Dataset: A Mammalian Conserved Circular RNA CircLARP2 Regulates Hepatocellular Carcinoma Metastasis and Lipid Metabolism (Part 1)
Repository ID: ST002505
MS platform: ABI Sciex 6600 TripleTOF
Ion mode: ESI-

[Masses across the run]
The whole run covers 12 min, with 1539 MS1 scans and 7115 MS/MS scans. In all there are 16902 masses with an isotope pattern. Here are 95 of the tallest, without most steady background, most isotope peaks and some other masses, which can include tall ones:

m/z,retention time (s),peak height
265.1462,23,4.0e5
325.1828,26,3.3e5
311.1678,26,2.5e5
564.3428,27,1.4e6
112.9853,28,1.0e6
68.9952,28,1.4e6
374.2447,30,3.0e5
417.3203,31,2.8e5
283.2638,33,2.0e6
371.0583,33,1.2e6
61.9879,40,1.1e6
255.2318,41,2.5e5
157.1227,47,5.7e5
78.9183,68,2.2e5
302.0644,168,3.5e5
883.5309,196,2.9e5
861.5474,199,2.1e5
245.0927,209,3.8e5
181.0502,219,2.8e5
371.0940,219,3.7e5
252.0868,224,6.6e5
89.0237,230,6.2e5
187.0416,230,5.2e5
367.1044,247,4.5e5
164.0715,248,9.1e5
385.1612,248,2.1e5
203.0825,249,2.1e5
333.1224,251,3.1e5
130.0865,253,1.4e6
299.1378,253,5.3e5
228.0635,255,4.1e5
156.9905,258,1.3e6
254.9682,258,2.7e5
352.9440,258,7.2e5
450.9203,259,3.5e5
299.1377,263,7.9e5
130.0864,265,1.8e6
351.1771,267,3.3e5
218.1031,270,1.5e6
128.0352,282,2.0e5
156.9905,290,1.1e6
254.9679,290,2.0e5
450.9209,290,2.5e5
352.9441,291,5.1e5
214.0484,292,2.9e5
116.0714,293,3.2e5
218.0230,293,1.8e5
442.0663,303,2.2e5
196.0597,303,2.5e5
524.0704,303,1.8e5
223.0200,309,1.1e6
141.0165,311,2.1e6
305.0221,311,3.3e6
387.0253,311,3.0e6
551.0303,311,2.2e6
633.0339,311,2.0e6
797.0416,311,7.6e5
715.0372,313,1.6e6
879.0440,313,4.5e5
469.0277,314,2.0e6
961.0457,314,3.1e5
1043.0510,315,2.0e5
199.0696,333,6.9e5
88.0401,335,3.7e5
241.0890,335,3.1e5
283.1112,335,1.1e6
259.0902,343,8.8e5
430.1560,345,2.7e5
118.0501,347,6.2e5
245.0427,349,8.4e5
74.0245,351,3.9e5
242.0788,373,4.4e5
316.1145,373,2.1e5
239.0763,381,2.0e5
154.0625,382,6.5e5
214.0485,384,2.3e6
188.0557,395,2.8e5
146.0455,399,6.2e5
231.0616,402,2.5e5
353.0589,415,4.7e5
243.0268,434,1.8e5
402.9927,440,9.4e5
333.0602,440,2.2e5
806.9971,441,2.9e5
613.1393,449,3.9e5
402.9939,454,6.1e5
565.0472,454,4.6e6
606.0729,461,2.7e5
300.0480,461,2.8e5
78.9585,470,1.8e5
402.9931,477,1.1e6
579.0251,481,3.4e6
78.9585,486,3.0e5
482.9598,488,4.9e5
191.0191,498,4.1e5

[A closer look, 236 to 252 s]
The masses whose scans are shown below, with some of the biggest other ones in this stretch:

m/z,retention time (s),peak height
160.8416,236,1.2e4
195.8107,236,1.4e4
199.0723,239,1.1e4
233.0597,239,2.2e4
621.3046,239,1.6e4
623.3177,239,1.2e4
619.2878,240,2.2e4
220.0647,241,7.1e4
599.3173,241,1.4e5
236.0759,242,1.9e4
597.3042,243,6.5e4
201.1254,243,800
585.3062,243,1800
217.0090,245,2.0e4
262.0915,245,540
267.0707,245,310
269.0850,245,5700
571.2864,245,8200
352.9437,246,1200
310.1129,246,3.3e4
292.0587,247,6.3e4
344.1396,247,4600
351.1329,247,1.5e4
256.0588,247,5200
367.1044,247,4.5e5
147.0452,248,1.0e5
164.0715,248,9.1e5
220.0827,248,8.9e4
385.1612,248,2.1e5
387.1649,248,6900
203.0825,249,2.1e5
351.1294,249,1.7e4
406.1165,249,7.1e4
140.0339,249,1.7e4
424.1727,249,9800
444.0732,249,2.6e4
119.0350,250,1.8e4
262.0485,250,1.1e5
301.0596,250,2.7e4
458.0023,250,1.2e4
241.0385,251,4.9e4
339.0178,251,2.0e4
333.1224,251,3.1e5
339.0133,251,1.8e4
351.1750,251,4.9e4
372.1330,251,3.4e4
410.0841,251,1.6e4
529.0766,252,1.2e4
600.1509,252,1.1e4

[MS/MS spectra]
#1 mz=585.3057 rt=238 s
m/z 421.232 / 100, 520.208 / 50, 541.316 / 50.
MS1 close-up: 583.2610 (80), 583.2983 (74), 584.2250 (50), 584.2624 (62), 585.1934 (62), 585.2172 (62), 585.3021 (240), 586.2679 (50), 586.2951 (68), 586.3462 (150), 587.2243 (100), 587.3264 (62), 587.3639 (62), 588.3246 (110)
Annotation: Ion formula probably C33H45O9-. The spectrum may be mixed.

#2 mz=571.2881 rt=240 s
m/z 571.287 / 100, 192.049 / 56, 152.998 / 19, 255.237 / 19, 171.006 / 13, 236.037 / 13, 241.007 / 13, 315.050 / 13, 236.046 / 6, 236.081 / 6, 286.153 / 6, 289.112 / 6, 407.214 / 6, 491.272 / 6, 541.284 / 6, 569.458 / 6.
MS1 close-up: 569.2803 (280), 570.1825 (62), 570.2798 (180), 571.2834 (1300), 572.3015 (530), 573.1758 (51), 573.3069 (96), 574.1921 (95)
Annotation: Ion formula probably C25H48O12P-.

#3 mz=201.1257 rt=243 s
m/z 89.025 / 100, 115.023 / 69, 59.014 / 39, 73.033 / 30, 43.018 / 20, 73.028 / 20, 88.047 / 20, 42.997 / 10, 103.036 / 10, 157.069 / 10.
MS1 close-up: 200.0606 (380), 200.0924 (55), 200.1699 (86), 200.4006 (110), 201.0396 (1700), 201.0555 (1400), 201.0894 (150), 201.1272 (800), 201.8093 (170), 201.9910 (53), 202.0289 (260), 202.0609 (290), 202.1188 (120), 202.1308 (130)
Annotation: Likely formula C9H18N2O3 ([M-H]-, ion C9H17N2O3-). Likely class: Carboxylic acids and derivatives. This scan alone may not settle the call. The spectrum may be mixed.
Annotated peaks: 43.018 = C2H3O-; 59.014 = C2H3O2-; 89.025 = C3H5O3-

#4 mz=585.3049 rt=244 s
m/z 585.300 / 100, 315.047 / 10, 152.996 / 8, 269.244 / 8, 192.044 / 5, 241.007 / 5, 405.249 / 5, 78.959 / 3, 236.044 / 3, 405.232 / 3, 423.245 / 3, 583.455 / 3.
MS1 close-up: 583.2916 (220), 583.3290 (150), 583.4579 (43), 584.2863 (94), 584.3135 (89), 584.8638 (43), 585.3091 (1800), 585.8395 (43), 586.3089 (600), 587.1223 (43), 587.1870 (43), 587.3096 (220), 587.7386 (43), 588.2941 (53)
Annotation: Composition C26H50O12P-; not identified further. Likely class: Glycerophospholipids.
Annotated peaks: 78.959 = O3P-; 152.996 = C3H6O5P-; 405.232 = C23H33O6-; 405.249 = C20H37O8-; 585.300 = C26H50O12P- (precursor)

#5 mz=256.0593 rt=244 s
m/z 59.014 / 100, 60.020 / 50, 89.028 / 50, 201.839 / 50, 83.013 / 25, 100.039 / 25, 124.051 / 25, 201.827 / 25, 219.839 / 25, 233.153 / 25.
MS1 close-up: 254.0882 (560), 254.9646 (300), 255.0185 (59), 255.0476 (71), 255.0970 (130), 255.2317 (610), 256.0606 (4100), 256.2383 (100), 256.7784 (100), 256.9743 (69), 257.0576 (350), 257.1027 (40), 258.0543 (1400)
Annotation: Ion formula probably C8H15ClNO6-. This scan alone may not settle the call.

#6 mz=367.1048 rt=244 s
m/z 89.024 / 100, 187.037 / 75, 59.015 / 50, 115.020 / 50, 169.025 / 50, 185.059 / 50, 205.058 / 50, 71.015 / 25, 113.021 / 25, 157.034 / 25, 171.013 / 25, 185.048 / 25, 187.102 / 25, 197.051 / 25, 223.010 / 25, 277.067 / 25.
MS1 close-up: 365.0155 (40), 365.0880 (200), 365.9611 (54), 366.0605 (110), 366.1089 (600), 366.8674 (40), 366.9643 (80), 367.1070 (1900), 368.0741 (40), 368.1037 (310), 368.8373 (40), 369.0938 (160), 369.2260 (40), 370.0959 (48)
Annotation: Small ions: 89.024 C3H5O3-, 71.015 C3H3O2-, 59.015 C2H3O2-. Possible markers: 89.024 (lactate).

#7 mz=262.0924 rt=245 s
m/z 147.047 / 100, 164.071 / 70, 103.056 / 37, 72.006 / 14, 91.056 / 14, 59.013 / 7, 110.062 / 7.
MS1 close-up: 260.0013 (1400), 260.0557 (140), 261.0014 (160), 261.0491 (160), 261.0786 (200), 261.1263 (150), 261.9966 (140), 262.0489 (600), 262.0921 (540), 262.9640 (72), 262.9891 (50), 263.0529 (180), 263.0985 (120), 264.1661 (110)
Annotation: Ion formula probably C10H16NO7-. This ion alone may not settle the call. The spectrum may be mixed.
Annotated peaks: 59.013 = C2H3O2-; 91.056 = C7H7-; 103.056 = C8H7-; 110.062 = C6H8NO-; 164.071 = C9H10NO2-

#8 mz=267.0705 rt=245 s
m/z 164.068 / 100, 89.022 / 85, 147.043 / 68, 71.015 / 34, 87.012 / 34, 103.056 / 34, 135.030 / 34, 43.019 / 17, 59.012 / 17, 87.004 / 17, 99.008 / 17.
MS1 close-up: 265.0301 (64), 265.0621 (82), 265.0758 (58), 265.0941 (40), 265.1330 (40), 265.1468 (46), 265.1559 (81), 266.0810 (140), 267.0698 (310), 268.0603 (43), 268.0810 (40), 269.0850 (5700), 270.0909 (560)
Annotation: Precursor loses C5H8O4 to 135.030. Small ions: 103.056 C8H7-, 71.015 C3H3O2-, 43.019 C2H3O-. The spectrum may be mixed.

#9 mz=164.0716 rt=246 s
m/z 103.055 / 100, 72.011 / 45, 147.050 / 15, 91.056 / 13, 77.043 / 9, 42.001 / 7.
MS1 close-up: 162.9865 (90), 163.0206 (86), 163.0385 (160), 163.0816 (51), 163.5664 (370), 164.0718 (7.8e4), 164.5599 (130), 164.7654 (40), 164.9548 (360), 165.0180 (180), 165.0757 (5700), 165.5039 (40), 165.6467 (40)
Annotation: [M-H]- of C9H11NO2, probably Phenylalanine, NC(Cc1ccccc1)C(=O)O. Likely class: Carboxylic acids and derivatives.
Annotated peaks: 91.056 = C7H7-; 103.055 = C8H7-
Possible structures for C9H11NO2 [M-H]- (probability): 0.72 Phenylalanine, NC(Cc1ccccc1)C(=O)O; 0.06 2-amino-2-cyclohepta-1,4,6-trien-1-ylacetic acid, NC(C(=O)O)C1=CCC=CC=C1; 0.03 C=C1C=CC=C1CC(N)C(=O)O (in silico); 0.19 other

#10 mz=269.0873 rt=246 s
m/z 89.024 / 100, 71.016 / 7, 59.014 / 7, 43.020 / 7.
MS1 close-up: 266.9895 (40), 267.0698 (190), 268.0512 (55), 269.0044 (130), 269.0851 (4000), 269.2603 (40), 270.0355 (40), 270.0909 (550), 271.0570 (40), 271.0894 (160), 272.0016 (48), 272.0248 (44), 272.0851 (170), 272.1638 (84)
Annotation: Composition C9H17O9-; not identified further.
Annotated peaks: 59.014 = C2H3O2-; 89.024 = C3H5O3-

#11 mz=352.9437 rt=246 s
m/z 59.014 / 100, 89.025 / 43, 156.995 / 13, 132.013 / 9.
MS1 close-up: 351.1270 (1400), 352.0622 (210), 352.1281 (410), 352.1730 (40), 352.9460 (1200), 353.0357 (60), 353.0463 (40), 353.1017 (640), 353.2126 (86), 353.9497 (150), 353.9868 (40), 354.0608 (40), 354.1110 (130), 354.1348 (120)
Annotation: Likely salt cluster ion: C6H12O10PK2-. This scan alone may not settle the call.

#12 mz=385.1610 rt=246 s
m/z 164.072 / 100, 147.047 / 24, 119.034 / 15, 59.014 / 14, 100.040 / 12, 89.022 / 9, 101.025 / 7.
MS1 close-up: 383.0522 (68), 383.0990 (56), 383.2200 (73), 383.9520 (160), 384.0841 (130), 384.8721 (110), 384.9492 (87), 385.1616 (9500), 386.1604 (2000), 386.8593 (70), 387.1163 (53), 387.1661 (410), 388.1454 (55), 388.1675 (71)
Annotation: Ion formula probably C17H25N2O8-.
Annotated peaks: 59.014 = C2H3O2-; 100.040 = C4H6NO2-; 101.025 = C4H5O3-; 119.034 = C4H7O4-; 164.072 = C9H10NO2-

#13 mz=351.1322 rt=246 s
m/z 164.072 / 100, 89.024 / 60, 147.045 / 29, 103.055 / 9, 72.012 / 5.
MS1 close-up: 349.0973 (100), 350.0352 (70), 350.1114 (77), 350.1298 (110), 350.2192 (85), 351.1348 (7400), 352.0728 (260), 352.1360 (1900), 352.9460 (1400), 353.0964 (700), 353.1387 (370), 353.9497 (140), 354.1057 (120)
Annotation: Appears at about the same time as scan 9, and the two masses fit one molecule, C9H11NO2, as [M-H]- there and [2M+Na-2H]- here. Without that clue: Small ions: 89.024 C3H5O3-. Possible markers: 89.024 (lactate). Tentative formulas, best first: C13H24N2O7P- 0.09.

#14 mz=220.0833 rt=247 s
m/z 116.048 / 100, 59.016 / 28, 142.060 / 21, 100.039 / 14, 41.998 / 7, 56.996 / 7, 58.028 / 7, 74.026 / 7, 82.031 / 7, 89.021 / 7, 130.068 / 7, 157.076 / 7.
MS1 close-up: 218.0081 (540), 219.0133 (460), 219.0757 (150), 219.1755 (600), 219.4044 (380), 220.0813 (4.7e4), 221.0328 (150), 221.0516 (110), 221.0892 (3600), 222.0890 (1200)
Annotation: Composition C8H14NO6-; not identified further. This scan alone may not settle the call.
Annotated peaks: 41.998 = CNO-; 74.026 = C2H4NO2-

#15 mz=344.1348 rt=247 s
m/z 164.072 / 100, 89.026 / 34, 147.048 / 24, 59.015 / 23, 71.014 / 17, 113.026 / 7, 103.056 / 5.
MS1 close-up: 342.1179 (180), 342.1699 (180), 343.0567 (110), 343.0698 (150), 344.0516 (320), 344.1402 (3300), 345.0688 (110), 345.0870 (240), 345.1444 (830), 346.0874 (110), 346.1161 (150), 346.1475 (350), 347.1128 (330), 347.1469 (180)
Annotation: Composition C15H22NO8-; not identified further.
Annotated peaks: 59.015 = C2H3O2-; 71.014 = C3H3O2-; 103.056 = C8H7-; 113.026 = C5H5O3-; 164.072 = C9H10NO2-
Possible structures for C15H23NO8 [M-H]- (probability): 0.34 NC(Cc1ccccc1)C(=O)OC(O)C(O)C(O)C(O)C(O)CO; 0.08 O=C(O)C(Cc1ccccc1)NC(O)C(O)C(O)C(O)C(O)CO; 0.58 other

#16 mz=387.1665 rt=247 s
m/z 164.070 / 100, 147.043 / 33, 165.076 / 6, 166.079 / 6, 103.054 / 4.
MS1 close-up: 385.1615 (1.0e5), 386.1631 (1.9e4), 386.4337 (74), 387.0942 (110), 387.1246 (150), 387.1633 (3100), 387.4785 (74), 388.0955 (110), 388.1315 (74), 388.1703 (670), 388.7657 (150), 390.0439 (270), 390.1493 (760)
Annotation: Tentative formulas, best first: C19H23N4O5- 0.54. If right, neutral C19H24N4O5, [M-H]-.

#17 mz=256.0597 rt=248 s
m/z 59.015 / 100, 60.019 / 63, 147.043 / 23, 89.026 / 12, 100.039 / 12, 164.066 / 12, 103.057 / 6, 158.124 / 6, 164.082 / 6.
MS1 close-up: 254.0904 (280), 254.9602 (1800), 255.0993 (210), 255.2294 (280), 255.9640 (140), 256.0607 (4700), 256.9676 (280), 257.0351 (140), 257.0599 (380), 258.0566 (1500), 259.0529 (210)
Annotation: Ion formula probably C8H15ClNO6-. Likely class: Organooxygen compounds. This scan alone may not settle the call.
Annotated peaks: 59.015 = C2H3O2-

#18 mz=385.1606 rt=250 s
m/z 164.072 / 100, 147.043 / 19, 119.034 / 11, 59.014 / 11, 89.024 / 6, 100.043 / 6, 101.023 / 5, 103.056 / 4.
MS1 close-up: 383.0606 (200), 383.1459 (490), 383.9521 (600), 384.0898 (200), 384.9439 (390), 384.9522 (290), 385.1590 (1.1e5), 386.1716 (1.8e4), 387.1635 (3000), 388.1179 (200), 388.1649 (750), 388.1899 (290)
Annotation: Ion formula probably C17H25N2O8-.
Annotated peaks: 59.014 = C2H3O2-; 89.024 = C3H5O3-; 101.023 = C4H5O3-; 103.056 = C8H7-; 119.034 = C4H7O4-; 164.072 = C9H10NO2-

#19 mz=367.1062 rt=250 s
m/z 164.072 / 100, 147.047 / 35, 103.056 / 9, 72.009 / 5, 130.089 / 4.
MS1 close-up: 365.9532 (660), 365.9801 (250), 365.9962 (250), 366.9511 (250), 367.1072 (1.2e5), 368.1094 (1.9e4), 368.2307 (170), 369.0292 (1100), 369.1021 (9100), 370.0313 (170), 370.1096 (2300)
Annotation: Small ions: 103.056 C8H7-, 72.009 C2H2NO2-. Tentative formulas, best first: C16H20N2O6P- 0.44.

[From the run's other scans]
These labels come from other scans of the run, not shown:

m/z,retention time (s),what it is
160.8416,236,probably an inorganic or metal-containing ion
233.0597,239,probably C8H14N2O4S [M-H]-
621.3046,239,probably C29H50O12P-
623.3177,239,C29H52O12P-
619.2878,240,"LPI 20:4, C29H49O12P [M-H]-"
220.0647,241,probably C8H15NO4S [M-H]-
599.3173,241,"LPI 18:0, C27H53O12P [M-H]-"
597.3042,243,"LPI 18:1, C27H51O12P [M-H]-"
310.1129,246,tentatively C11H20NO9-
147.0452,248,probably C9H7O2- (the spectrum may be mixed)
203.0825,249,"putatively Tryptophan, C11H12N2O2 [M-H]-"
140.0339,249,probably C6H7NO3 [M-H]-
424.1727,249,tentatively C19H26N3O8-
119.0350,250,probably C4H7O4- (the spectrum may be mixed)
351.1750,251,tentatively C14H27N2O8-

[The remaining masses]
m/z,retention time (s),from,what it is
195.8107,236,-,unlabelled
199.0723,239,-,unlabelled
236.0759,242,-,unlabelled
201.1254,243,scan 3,probably C9H18N2O3 [M-H]- (the spectrum may be mixed)
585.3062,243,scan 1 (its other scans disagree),tentatively C33H45O9- (the spectrum may be mixed)
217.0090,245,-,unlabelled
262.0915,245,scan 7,tentatively C10H16NO7- (the spectrum may be mixed)
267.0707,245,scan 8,unlabelled
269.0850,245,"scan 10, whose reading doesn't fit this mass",unlabelled
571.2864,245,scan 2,tentatively C25H48O12P-
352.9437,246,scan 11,probably a salt cluster ion
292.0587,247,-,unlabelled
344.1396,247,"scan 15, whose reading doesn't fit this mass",unlabelled
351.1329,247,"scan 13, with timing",probably [2M+Na-2H]- of the molecule that gives 164.0715 (likely Phenylalanine)
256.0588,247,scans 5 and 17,tentatively C8H15ClNO6-
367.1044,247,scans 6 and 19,unlabelled
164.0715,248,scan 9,"likely Phenylalanine, C9H11NO2 [M-H]-"
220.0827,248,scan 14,probably C8H14NO6-
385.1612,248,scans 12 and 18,tentatively C17H25N2O8-
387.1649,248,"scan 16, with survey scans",probably an isotope peak of 385.1612
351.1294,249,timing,probably [2M+Na-2H]- of the molecule that gives 164.0715 (likely Phenylalanine)
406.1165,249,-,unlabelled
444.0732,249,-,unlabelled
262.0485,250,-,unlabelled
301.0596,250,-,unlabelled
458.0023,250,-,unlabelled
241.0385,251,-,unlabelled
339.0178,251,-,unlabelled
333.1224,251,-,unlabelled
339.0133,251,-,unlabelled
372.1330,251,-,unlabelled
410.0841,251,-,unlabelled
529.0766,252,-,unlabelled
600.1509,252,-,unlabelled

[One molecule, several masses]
- At 248 s, 3 masses probably come from one molecule, likely Phenylalanine (C9H11NO2): 164.0715 [M-H]-, 351.1294 [2M+Na-2H]- and 351.1329 [2M+Na-2H]-.